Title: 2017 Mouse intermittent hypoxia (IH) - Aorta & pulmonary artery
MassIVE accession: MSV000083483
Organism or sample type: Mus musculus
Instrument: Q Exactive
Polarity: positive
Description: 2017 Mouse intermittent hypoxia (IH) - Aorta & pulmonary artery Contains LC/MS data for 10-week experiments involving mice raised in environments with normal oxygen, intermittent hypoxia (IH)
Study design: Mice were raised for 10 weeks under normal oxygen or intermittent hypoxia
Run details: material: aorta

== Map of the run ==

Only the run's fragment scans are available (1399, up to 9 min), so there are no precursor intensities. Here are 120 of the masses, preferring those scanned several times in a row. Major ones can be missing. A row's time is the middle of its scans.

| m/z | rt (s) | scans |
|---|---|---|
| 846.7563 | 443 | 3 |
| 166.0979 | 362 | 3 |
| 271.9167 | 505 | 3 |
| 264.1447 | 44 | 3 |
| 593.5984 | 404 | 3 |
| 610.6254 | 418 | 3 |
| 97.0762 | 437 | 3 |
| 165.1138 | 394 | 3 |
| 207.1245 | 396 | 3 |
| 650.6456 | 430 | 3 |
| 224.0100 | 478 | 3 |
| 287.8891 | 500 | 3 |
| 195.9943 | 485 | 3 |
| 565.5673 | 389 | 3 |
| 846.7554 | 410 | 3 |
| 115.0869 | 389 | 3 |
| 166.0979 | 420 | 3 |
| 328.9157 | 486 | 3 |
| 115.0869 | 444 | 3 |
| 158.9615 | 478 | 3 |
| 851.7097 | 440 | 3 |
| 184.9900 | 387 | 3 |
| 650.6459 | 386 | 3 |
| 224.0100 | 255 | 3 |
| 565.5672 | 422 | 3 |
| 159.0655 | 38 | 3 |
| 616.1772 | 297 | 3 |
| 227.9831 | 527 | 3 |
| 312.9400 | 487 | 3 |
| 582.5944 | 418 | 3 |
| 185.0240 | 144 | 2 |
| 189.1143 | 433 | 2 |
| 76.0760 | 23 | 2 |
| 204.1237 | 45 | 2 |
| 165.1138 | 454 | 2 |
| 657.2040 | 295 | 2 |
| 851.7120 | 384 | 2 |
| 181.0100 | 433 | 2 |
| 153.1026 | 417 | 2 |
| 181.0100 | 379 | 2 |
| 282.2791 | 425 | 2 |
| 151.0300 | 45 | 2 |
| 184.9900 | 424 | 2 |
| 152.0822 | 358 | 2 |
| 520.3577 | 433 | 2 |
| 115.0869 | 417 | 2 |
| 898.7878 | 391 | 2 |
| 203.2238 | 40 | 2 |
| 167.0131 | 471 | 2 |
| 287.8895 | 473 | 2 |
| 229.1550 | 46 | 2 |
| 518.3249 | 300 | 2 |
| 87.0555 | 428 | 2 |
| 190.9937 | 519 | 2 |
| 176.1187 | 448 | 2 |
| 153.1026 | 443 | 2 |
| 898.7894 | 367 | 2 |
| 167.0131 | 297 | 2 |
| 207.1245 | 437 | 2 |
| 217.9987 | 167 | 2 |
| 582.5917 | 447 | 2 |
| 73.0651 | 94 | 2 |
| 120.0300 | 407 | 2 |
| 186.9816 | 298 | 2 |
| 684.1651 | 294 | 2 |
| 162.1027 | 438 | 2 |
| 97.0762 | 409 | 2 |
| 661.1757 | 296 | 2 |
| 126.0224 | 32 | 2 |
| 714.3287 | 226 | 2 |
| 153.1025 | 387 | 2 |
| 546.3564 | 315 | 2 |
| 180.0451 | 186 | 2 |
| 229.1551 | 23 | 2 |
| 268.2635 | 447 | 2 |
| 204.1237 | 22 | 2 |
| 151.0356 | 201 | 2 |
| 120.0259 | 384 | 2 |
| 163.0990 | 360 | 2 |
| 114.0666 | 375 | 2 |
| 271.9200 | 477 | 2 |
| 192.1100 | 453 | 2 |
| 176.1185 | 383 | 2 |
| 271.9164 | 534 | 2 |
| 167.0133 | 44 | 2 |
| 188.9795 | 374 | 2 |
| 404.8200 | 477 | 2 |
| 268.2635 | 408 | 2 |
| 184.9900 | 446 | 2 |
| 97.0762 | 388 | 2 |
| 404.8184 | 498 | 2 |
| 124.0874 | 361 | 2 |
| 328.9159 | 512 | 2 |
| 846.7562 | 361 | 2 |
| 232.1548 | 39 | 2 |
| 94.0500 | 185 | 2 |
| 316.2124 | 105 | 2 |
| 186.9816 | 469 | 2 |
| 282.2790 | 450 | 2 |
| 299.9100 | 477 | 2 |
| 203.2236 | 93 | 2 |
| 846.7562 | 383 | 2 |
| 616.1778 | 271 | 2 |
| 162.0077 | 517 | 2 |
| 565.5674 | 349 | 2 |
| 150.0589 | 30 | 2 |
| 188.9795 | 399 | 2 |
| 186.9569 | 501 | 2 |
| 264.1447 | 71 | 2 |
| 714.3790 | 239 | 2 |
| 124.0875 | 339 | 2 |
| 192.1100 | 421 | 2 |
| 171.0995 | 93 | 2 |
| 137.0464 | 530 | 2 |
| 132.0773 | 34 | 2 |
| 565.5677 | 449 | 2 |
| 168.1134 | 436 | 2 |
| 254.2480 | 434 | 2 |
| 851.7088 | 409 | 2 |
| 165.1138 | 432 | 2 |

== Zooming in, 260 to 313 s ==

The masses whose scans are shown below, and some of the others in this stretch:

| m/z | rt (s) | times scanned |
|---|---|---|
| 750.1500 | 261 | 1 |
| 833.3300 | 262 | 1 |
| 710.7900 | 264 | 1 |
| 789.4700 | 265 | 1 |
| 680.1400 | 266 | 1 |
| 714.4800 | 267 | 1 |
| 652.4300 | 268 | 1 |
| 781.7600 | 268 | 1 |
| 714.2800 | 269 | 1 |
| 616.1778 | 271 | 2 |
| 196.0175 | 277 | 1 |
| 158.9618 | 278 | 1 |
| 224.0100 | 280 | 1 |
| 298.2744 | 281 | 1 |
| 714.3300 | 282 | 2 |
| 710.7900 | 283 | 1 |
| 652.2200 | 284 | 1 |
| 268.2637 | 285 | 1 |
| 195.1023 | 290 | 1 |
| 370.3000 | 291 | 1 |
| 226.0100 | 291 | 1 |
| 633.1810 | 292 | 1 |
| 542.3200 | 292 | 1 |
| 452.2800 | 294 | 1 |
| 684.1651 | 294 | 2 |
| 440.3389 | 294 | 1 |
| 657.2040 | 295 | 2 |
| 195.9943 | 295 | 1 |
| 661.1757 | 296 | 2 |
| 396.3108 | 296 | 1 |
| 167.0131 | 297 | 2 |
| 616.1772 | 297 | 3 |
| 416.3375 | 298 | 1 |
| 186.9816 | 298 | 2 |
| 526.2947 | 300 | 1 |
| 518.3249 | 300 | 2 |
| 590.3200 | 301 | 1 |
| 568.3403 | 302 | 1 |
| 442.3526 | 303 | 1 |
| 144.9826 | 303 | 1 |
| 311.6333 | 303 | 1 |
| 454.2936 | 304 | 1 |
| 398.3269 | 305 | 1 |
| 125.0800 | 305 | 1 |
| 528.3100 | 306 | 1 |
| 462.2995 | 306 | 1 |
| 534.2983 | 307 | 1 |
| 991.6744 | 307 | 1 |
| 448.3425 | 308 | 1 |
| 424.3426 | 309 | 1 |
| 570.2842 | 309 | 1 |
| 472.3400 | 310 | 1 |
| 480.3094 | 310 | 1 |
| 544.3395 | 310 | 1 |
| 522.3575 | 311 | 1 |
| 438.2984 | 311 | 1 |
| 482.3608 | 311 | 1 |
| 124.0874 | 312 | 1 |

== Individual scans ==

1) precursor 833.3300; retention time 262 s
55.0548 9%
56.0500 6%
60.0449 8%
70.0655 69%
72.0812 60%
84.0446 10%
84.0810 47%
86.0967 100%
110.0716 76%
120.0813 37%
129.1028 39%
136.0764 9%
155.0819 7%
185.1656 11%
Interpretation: Low-mass fragments fit 155.0819 C7H11N2O2+, 136.0764 C8H10NO+, 129.1028 C6H13N2O+, 120.0813 C8H10N+, 110.0716 C5H8N3+, 86.0967 C5H12N+, 84.0810 C5H10N+, 84.0446 C4H6NO+, 72.0812 C4H10N+, 70.0655 C4H8N+, 60.0449 C2H6NO+, 56.0500 C3H6N+, 55.0548 C4H7+. Commonly read as 120.0813 (phenylalanine immonium), 110.0716 (histidine immonium), 84.0810 (lysine or pipecolate immonium), though other structures fit. No formula scored well. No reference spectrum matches.

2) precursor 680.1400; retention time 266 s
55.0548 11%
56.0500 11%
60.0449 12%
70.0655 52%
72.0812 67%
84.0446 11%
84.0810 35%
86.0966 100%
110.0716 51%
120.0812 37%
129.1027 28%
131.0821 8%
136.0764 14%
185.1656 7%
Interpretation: Low-mass fragments fit 136.0764 C8H10NO+, 131.0821 C5H11N2O2+, 129.1027 C6H13N2O+, 120.0812 C8H10N+, 110.0716 C5H8N3+, 86.0966 C5H12N+, 84.0810 C5H10N+, 84.0446 C4H6NO+, 72.0812 C4H10N+, 70.0655 C4H8N+, 60.0449 C2H6NO+, 56.0500 C3H6N+, 55.0548 C4H7+. Commonly read as 120.0812 (phenylalanine immonium), 110.0716 (histidine immonium), 86.0966 (leucine or isoleucine immonium), though other structures fit. Candidate ion formulas, none certain: C28H30N3O15S+, score 0.47. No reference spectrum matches.

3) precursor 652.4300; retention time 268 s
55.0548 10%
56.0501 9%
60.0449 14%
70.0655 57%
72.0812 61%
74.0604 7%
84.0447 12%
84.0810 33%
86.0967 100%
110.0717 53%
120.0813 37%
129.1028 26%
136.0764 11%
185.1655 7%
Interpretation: Low-mass fragments fit 136.0764 C8H10NO+, 129.1028 C6H13N2O+, 120.0813 C8H10N+, 110.0717 C5H8N3+, 86.0967 C5H12N+, 84.0810 C5H10N+, 84.0447 C4H6NO+, 74.0604 C3H8NO+, 72.0812 C4H10N+, 70.0655 C4H8N+, 60.0449 C2H6NO+, 56.0501 C3H6N+, 55.0548 C4H7+. Commonly read as 120.0813 (phenylalanine immonium), 110.0717 (histidine immonium), 86.0967 (leucine or isoleucine immonium), though other structures fit. Candidate ion formulas, none certain: C33H58N5O8+, score 0.21. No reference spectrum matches.

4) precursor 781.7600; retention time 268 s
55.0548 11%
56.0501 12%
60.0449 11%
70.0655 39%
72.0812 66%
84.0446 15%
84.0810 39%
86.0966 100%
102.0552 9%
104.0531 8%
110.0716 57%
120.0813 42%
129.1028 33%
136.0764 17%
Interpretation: Low-mass fragments fit 136.0764 C8H10NO+, 129.1028 C6H13N2O+, 120.0813 C8H10N+, 110.0716 C5H8N3+, 102.0552 C4H8NO2+, 86.0966 C5H12N+, 84.0810 C5H10N+, 84.0446 C4H6NO+, 72.0812 C4H10N+, 70.0655 C4H8N+, 60.0449 C2H6NO+, 56.0501 C3H6N+, 55.0548 C4H7+. Commonly read as 136.0764 (tyrosine immonium), 120.0813 (phenylalanine immonium), 110.0716 (histidine immonium), though other structures fit. No formula scored well. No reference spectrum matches.

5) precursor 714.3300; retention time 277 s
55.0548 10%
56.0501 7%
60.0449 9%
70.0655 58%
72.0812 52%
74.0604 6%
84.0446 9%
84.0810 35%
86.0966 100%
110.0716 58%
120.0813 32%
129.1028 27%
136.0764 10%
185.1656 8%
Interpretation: Low-mass fragments fit 136.0764 C8H10NO+, 129.1028 C6H13N2O+, 120.0813 C8H10N+, 110.0716 C5H8N3+, 86.0966 C5H12N+, 84.0810 C5H10N+, 84.0446 C4H6NO+, 74.0604 C3H8NO+, 72.0812 C4H10N+, 70.0655 C4H8N+, 60.0449 C2H6NO+, 56.0501 C3H6N+, 55.0548 C4H7+. Commonly read as 120.0813 (phenylalanine immonium), 110.0716 (histidine immonium), 86.0966 (leucine or isoleucine immonium), though other structures fit. Candidate ion formulas, none certain: C29H52N3O17+, score 0.16. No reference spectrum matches.

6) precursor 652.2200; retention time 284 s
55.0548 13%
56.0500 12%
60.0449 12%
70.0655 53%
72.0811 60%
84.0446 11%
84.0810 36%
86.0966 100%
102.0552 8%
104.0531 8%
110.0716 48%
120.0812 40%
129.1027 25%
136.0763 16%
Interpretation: Low-mass fragments fit 136.0763 C8H10NO+, 129.1027 C6H13N2O+, 120.0812 C8H10N+, 110.0716 C5H8N3+, 102.0552 C4H8NO2+, 86.0966 C5H12N+, 84.0810 C5H10N+, 84.0446 C4H6NO+, 72.0811 C4H10N+, 70.0655 C4H8N+, 60.0449 C2H6NO+, 56.0500 C3H6N+, 55.0548 C4H7+. Commonly read as 136.0763 (tyrosine immonium), 120.0812 (phenylalanine immonium), 110.0716 (histidine immonium), though other structures fit. Candidate ion formulas, none certain: C25H38N3O17+, score 0.19. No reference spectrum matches.

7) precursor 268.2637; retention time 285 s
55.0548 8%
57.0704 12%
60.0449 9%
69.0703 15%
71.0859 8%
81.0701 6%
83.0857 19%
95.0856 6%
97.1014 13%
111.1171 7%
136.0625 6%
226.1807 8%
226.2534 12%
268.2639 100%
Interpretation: The ion is C17H34NO+.
Peaks: 55.0548 C4H7+; 57.0704 C4H9+; 60.0449 C2H6NO+; 69.0703 C5H9+; 71.0859 C5H11+; 81.0701 C6H9+; 83.0857 C6H11+; 95.0856 C7H11+; 97.1014 C7H13+; 111.1171 C8H15+; 226.2534 C15H32N+; 268.2639 C17H34NO+ (precursor)

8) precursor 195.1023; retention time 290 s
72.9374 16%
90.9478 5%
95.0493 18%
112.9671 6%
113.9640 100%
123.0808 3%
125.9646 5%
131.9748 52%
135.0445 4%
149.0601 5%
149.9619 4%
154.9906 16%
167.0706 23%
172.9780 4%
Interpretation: Ion C11H15O3+, likely [M+H]+ of C11H14O3; structure open. Some main peaks are unassigned, so the spectrum may be mixed.

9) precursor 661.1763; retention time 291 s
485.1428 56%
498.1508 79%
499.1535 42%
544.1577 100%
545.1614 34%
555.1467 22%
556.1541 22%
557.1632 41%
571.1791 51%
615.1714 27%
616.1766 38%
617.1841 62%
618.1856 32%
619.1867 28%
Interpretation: Precursor loses CH2O2 to 615.1714, C6H8O6 to 485.1428. No formula scored well. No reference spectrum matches.

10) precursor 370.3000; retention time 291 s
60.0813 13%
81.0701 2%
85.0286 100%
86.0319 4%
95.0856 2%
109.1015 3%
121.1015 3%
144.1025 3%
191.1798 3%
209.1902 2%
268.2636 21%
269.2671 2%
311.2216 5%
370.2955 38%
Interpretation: Low-mass fragments fit 85.0286 C4H5O2+, 60.0813 C3H10N+. Commonly read as 85.0286 (the acylcarnitine marker), though other structures fit. No formula scored well. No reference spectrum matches.

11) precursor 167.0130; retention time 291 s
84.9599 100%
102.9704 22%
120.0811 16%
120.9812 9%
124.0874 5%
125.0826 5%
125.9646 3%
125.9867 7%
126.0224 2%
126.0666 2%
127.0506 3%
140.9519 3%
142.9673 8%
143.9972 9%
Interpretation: Probably not a sample metabolite as such: calcium adduct ion, CaC5H7N2O2+.

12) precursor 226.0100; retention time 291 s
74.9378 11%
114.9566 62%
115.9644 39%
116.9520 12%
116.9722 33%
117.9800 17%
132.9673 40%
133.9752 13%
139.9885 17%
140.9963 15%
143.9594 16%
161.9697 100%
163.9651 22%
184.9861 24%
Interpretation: Likely inorganic or metal-containing ion.

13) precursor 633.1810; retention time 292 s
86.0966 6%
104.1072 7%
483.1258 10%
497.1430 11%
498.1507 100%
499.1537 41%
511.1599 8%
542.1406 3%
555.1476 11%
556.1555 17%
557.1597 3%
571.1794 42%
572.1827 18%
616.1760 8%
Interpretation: Ion C36H22FN8O3+; neutral C36H21FN8O3, RDBE 30; structure open.
Peaks: 497.1430 C31H18FN4O2+; 556.1555 C31H19FN7O3+; 571.1794 C35H20FN8+

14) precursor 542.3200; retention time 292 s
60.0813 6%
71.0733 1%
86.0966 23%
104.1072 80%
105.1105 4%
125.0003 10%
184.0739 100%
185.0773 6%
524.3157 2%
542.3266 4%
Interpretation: Low-mass fragments fit 104.1072 C5H14NO+, 86.0966 C5H12N+, 60.0813 C3H10N+. Commonly read as 104.1072 (choline), though other structures fit. No formula scored well. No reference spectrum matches.

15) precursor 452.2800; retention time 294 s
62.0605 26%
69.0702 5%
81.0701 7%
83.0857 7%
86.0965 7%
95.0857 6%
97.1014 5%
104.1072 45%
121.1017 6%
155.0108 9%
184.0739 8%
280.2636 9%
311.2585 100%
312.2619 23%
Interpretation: The ion is C21H43NO7P+. Likely class: Glycerophospholipids.
Peaks: 62.0605 C2H8NO+; 69.0702 C5H9+; 81.0701 C6H9+; 83.0857 C6H11+; 86.0965 C5H12N+; 95.0857 C7H11+; 97.1014 C7H13+; 104.1072 C5H14NO+; 121.1017 C9H13+; 155.0108 C3H8O5P+; 184.0739 C5H15NO4P+; 280.2636 C18H34NO+; 311.2585 C19H35O3+

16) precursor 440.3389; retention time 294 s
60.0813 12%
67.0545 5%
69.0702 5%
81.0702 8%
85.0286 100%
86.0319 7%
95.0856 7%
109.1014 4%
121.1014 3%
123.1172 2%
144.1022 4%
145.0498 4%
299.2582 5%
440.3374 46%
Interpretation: Lipid: CAR 18:2;O (C25H45NO5, [M+H]+).
Peaks: 60.0813 C3H10N+; 67.0545 C5H7+; 69.0702 C5H9+; 81.0702 C6H9+; 85.0286 C4H5O2+; 95.0856 C7H11+; 145.0498 C6H9O4+; 299.2582 C18H35O3+; 440.3374 C25H46NO5+ (precursor)

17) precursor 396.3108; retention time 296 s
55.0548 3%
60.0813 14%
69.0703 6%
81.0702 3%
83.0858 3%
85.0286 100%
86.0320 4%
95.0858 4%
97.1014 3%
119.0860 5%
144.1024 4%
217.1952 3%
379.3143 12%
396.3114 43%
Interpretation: The ion is C23H42NO4+. Likely class: Fatty Acyls.
Peaks: 60.0813 C3H10N+; 69.0703 C5H9+; 85.0286 C4H5O2+; 119.0860 C9H11+; 396.3114 C23H42NO4+ (precursor)

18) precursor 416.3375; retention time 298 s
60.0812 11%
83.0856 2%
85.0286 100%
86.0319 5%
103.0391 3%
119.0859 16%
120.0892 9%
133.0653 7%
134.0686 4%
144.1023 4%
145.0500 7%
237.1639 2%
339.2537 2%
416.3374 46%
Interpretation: Lipid: CAR 16:0;O (C23H45NO5, [M+H]+). Only the carbons, unsaturation and extra oxygens of the chain are known.
Peaks: 60.0812 C3H10N+; 85.0286 C4H5O2+; 119.0859 C9H11+; 133.0653 C9H9O+; 145.0500 C6H9O4+; 416.3374 C23H46NO5+ (precursor)

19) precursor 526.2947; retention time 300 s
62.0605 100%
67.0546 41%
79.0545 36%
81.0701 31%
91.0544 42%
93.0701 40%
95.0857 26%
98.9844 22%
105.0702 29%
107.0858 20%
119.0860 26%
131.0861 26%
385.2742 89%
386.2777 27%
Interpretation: LPE 22:6, C27H44NO7P, [M+H]+; lysophosphatidylethanolamine by its class-specific fragments.
Peaks: 62.0605 C2H8NO+; 67.0546 C5H7+; 79.0545 C6H7+; 81.0701 C6H9+; 91.0544 C7H7+; 93.0701 C7H9+; 95.0857 C7H11+; 98.9844 H4O4P+; 105.0702 C8H9+; 107.0858 C8H11+; 119.0860 C9H11+; 131.0861 C10H11+; 385.2742 C25H37O3+

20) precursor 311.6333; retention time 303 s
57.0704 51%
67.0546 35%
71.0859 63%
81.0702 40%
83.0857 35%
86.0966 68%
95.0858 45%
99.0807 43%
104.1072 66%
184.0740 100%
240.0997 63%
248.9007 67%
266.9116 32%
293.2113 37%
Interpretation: Low-mass fragments fit 104.1072 C5H14NO+, 99.0807 C6H11O+, 95.0858 C7H11+, 86.0966 C5H12N+, 83.0857 C6H11+, 81.0702 C6H9+, 71.0859 C5H11+, 67.0546 C5H7+, 57.0704 C4H9+. Commonly read as 104.1072 (choline), though other structures fit. No formula scored well. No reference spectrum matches.

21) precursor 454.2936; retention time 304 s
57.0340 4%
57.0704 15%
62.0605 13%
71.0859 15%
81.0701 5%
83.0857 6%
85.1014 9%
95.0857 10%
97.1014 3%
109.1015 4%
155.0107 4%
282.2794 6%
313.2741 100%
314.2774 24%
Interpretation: [M+H]+ of LPE 16:0, C21H44NO7P (rule-based lipid annotation). The spectrum gives chain length, not branching or attachment site.
Peaks: 57.0340 C3H5O+; 57.0704 C4H9+; 62.0605 C2H8NO+; 71.0859 C5H11+; 81.0701 C6H9+; 83.0857 C6H11+; 85.1014 C6H13+; 95.0857 C7H11+; 109.1015 C8H13+; 282.2794 C18H36NO+; 313.2741 C19H37O3+

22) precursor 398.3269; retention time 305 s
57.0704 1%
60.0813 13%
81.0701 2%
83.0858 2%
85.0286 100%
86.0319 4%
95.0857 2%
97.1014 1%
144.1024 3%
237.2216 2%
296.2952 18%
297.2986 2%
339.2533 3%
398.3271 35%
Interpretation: Level 3: CAR 16:1 | C23H43NO4 | [M+H]+. Double-bond position and branching are not determined.
Peaks: 60.0813 C3H10N+; 85.0286 C4H5O2+; 296.2952 C19H38NO+; 398.3271 C23H44NO4+ (precursor)

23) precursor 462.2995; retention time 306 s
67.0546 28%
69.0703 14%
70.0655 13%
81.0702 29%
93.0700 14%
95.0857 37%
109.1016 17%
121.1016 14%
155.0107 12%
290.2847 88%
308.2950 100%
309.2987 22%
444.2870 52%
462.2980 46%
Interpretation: Likely the lipid LPE O-18:3 (C23H44NO6P, [M+H]+).
Peaks: 67.0546 C5H7+; 69.0703 C5H9+; 70.0655 C4H8N+; 81.0702 C6H9+; 93.0700 C7H9+; 95.0857 C7H11+; 109.1016 C8H13+; 121.1016 C9H13+; 155.0107 C3H8O5P+; 290.2847 C20H36N+; 308.2950 C20H38NO+; 444.2870 C23H43NO5P+; 462.2980 C23H45NO6P+ (precursor)

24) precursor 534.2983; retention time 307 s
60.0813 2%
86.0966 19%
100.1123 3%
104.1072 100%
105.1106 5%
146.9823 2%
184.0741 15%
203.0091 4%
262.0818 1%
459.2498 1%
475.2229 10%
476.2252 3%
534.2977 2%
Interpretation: Likely the lipid LPC 16:0 (C24H50NO7P, [M+K]+).
Peaks: 86.0966 C5H12N+; 104.1072 C5H14NO+; 475.2229 C21H41KO7P+; 534.2977 C24H50KNO7P+ (precursor)

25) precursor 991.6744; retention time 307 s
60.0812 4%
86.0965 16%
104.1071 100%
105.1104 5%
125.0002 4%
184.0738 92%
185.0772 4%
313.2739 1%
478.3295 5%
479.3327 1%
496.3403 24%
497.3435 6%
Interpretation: Appears at about the same time as scan 24, and the two masses fit one molecule, C24H50NO7P, as [M+K]+ there and [2M+H]+ here. That would make the ion C48H101N2O14P2+.
Peaks: 60.0812 C3H10N+; 86.0965 C5H12N+; 104.1071 C5H14NO+; 125.0002 C2H6O4P+; 184.0738 C5H15NO4P+; 478.3295 C24H49NO6P+; 496.3403 C24H51NO7P+

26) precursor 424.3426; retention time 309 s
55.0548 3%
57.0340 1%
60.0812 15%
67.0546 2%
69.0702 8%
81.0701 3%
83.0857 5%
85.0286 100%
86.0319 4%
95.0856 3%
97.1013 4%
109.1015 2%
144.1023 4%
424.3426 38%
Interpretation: The ion is C25H46NO4+. Likely class: Fatty Acyls.
Peaks: 60.0812 C3H10N+; 69.0702 C5H9+; 83.0857 C6H11+; 85.0286 C4H5O2+; 424.3426 C25H46NO4+ (precursor)

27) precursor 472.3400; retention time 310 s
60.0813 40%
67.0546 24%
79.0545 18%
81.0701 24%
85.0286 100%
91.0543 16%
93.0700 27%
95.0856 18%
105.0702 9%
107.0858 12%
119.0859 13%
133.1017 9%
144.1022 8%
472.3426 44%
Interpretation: Tentative composition C27H47NNaO4+. This ion alone may not settle the call.
Peaks: 60.0813 C3H10N+; 67.0546 C5H7+; 79.0545 C6H7+; 81.0701 C6H9+; 85.0286 C4H5O2+; 91.0543 C7H7+; 93.0700 C7H9+; 95.0856 C7H11+; 105.0702 C8H9+; 107.0858 C8H11+; 119.0859 C9H11+; 133.1017 C10H13+; 144.1022 C7H14NO2+; 472.3426 C27H47NNaO4+ (precursor)

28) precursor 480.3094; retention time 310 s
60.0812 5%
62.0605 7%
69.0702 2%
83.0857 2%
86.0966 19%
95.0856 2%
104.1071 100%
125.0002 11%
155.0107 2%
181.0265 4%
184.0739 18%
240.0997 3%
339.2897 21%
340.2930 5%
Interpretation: The ion is C23H47NO7P+. Likely class: Glycerophospholipids.
Peaks: 60.0812 C3H10N+; 62.0605 C2H8NO+; 86.0966 C5H12N+; 104.1071 C5H14NO+; 125.0002 C2H6O4P+; 184.0739 C5H15NO4P+; 339.2897 C21H39O3+

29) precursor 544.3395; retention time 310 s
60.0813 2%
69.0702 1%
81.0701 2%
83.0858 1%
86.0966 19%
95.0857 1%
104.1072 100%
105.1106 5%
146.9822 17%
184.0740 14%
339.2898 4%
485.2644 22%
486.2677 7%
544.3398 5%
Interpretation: C26H52NO7P, seen as [M+Na]+: LPC 18:1.
Peaks: 81.0701 C6H9+; 83.0858 C6H11+; 86.0966 C5H12N+; 95.0857 C7H11+; 104.1072 C5H14NO+; 146.9822 C2H5NaO4P+; 339.2898 C21H39O3+; 485.2644 C23H43NaO7P+; 544.3398 C26H52NNaO7P+ (precursor)

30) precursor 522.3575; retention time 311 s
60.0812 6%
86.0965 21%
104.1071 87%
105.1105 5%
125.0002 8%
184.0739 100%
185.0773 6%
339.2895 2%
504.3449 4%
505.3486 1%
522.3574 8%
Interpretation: Comes out with scan 29, and together they fit one molecule, C26H52NO7P, as [M+Na]+ there and [M+H]+ here. Lipid: LPC 18:1 (C26H52NO7P, [M+H]+).
Peaks: 60.0812 C3H10N+; 86.0965 C5H12N+; 104.1071 C5H14NO+; 125.0002 C2H6O4P+; 184.0739 C5H15NO4P+; 522.3574 C26H53NO7P+ (precursor)

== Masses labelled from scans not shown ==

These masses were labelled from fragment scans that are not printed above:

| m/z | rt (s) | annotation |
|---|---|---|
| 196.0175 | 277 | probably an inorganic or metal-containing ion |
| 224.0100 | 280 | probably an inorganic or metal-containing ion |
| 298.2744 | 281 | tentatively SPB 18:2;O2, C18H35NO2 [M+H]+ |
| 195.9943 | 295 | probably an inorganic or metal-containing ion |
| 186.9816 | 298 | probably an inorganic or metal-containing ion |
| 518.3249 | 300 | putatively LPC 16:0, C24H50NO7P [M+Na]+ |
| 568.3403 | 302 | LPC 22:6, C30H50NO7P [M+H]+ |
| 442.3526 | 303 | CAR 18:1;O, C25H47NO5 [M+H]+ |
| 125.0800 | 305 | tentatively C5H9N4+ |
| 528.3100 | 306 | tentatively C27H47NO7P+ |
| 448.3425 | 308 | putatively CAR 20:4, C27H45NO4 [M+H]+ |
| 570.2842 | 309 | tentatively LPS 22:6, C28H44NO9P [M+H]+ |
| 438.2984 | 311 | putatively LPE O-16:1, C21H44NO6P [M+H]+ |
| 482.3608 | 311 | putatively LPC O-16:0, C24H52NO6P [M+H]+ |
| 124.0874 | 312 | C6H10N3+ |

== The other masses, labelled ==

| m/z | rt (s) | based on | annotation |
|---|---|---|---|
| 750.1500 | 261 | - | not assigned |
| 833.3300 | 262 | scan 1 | not assigned |
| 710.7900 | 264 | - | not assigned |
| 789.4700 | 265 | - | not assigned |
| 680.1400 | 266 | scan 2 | not assigned |
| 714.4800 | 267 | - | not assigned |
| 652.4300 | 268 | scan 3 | not assigned |
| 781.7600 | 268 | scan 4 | not assigned |
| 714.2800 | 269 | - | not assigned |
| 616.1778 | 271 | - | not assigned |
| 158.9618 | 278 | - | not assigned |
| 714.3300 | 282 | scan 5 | not assigned |
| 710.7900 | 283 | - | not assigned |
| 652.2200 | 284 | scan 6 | not assigned |
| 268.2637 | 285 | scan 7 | C17H34NO+ |
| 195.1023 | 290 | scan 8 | probably C11H14O3 [M+H]+ (the spectrum may be mixed) |
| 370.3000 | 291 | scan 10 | not assigned |
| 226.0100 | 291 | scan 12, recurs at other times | probably an inorganic or metal-containing ion (perhaps background, or a peak's tail) |
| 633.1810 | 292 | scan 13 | C36H22FN8O3+ |
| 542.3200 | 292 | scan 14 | not assigned |
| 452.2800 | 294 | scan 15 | C21H43NO7P+ |
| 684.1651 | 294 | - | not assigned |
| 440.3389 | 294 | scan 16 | CAR 18:2;O, C25H45NO5 [M+H]+ |
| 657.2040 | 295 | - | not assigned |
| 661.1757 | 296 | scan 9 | not assigned |
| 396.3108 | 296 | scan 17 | C23H42NO4+ |
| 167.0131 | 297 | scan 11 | probably a calcium adduct ion |
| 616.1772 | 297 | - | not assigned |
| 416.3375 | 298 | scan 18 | CAR 16:0;O, C23H45NO5 [M+H]+ |
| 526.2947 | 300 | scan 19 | LPE 22:6, C27H44NO7P [M+H]+ |
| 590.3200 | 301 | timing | probably [M+Na]+ of the molecule that gives 568.3403 (LPC 22:6) |
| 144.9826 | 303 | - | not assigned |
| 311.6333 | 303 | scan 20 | not assigned |
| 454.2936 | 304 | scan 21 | LPE 16:0, C21H44NO7P [M+H]+ |
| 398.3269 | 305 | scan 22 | CAR 16:1, C23H43NO4 [M+H]+ |
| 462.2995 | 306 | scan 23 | likely LPE O-18:3, C23H44NO6P [M+H]+ |
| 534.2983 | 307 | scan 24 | likely LPC 16:0, C24H50NO7P [M+K]+ |
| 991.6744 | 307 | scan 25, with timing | probably [2M+H]+ of the molecule that gives 534.2983 (likely LPC 16:0) |
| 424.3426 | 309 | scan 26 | C25H46NO4+ |
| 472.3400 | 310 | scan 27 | tentatively C27H47NNaO4+ |
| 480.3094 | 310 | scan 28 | C23H47NO7P+ |
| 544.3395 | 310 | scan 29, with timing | probably [M+Na]+ of the molecule that gives 522.3575 (LPC 18:1) |
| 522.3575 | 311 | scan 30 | LPC 18:1, C26H52NO7P [M+H]+ |

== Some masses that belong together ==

- At 302 s, 2 masses probably come from one molecule, LPC 22:6 (C30H50NO7P): 568.3403 [M+H]+ and 590.3200 [M+Na]+.
- At 307 s, 2 masses probably come from one molecule, likely LPC 16:0 (C24H50NO7P): 534.2983 [M+K]+ and 991.6744 [2M+H]+.
- At 311 s, 2 masses probably come from one molecule, LPC 18:1 (C26H52NO7P): 522.3575 [M+H]+ and 544.3395 [M+Na]+.